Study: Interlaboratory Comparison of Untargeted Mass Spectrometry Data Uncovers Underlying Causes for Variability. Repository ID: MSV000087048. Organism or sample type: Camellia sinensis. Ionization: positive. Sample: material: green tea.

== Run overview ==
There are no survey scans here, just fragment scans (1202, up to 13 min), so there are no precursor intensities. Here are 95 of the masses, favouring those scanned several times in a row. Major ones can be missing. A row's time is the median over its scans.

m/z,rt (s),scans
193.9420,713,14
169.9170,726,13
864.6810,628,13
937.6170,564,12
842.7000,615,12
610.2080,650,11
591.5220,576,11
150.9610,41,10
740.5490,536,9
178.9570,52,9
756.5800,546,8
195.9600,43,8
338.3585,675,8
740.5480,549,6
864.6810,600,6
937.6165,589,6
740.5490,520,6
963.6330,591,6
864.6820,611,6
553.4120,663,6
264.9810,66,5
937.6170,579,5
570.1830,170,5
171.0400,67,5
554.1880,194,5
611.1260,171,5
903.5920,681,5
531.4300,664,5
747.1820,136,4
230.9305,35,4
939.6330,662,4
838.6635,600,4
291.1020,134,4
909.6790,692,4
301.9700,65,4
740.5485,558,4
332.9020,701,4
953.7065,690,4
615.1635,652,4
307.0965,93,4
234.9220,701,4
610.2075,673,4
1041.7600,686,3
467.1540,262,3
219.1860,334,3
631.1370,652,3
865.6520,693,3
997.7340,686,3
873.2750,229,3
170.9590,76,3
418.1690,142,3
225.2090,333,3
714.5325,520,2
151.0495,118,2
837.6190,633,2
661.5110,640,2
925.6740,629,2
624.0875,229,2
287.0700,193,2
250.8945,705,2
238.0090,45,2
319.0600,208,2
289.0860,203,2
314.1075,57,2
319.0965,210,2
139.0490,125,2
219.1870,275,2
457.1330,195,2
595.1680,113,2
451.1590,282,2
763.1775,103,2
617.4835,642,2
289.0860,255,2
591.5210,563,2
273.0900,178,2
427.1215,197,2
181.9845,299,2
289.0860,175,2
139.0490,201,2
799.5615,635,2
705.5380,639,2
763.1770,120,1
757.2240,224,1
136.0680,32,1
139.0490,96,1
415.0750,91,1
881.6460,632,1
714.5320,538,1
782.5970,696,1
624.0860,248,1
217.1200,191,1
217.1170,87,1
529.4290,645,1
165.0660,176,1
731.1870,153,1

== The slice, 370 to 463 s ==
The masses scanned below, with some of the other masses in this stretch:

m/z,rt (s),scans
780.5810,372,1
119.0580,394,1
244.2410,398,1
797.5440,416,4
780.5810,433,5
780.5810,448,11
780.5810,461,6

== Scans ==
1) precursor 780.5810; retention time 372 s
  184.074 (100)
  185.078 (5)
Ion formula probably C43H84NNaO7P+. Another ion of the same compound would help confirm this.

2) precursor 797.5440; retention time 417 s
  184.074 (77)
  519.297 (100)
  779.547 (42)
Ion formula probably C43H78N2O9P+.

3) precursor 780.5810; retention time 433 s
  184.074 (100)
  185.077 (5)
Ion formula probably C43H84NNaO7P+. Another ion of the same compound would help confirm this.

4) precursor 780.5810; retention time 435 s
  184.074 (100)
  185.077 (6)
Ion formula probably C43H84NNaO7P+. Another ion of the same compound would help confirm this.

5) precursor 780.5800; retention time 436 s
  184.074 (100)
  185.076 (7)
Ion formula probably C43H84NNaO7P+. Another ion of the same compound would help confirm this.

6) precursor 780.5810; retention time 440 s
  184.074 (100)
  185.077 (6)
Ion formula probably C43H84NNaO7P+. Another ion of the same compound would help confirm this.

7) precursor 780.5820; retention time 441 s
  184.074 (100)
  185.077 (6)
Ion formula probably C43H84NNaO7P+. Another ion of the same compound would help confirm this.

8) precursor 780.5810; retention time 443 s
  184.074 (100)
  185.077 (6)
Ion formula probably C45H83NO7P+.

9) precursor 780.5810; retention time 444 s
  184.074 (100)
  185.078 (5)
Ion formula probably C43H84NNaO7P+. Another ion of the same compound would help confirm this.

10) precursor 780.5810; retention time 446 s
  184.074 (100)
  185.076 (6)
Ion formula probably C43H84NNaO7P+. Another ion of the same compound would help confirm this.

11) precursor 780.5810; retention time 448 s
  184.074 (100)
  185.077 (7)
Ion formula probably C43H84NNaO7P+. Another ion of the same compound would help confirm this.

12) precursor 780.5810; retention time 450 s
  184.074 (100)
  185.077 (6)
Ion formula probably C43H84NNaO7P+. Another ion of the same compound would help confirm this.

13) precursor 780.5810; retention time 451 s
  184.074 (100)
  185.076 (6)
Ion formula probably C43H84NNaO7P+. Another ion of the same compound would help confirm this.

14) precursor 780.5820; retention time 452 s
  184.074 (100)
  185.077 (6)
Ion formula probably C43H84NNaO7P+. Another ion of the same compound would help confirm this.

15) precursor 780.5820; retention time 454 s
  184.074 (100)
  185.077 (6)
Ion formula probably C43H84NNaO7P+. Another ion of the same compound would help confirm this.

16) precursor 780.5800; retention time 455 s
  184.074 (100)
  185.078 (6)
Ion formula probably C43H84NNaO7P+. Another ion of the same compound would help confirm this.

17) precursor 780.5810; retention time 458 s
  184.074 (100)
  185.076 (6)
Ion formula probably C43H84NNaO7P+. Another ion of the same compound would help confirm this.

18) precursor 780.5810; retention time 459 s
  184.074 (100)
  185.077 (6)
Ion formula probably C43H84NNaO7P+. Another ion of the same compound would help confirm this.

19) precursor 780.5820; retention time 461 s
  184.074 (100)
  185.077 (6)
Ion formula probably C43H84NNaO7P+. Another ion of the same compound would help confirm this.

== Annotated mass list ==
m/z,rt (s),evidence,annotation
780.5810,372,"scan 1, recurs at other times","tentatively C43H84NNaO7P+ (perhaps background, or a peak's tail)"
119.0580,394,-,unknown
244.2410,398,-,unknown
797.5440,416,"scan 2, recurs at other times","tentatively C43H78N2O9P+ (perhaps background, or a peak's tail)"
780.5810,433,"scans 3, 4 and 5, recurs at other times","tentatively C43H84NNaO7P+ (perhaps background, or a peak's tail)"
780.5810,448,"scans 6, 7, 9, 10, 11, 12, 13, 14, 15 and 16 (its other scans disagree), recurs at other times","tentatively C43H84NNaO7P+ (perhaps background, or a peak's tail)"
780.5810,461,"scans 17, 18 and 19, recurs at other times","tentatively C43H84NNaO7P+ (perhaps background, or a peak's tail)"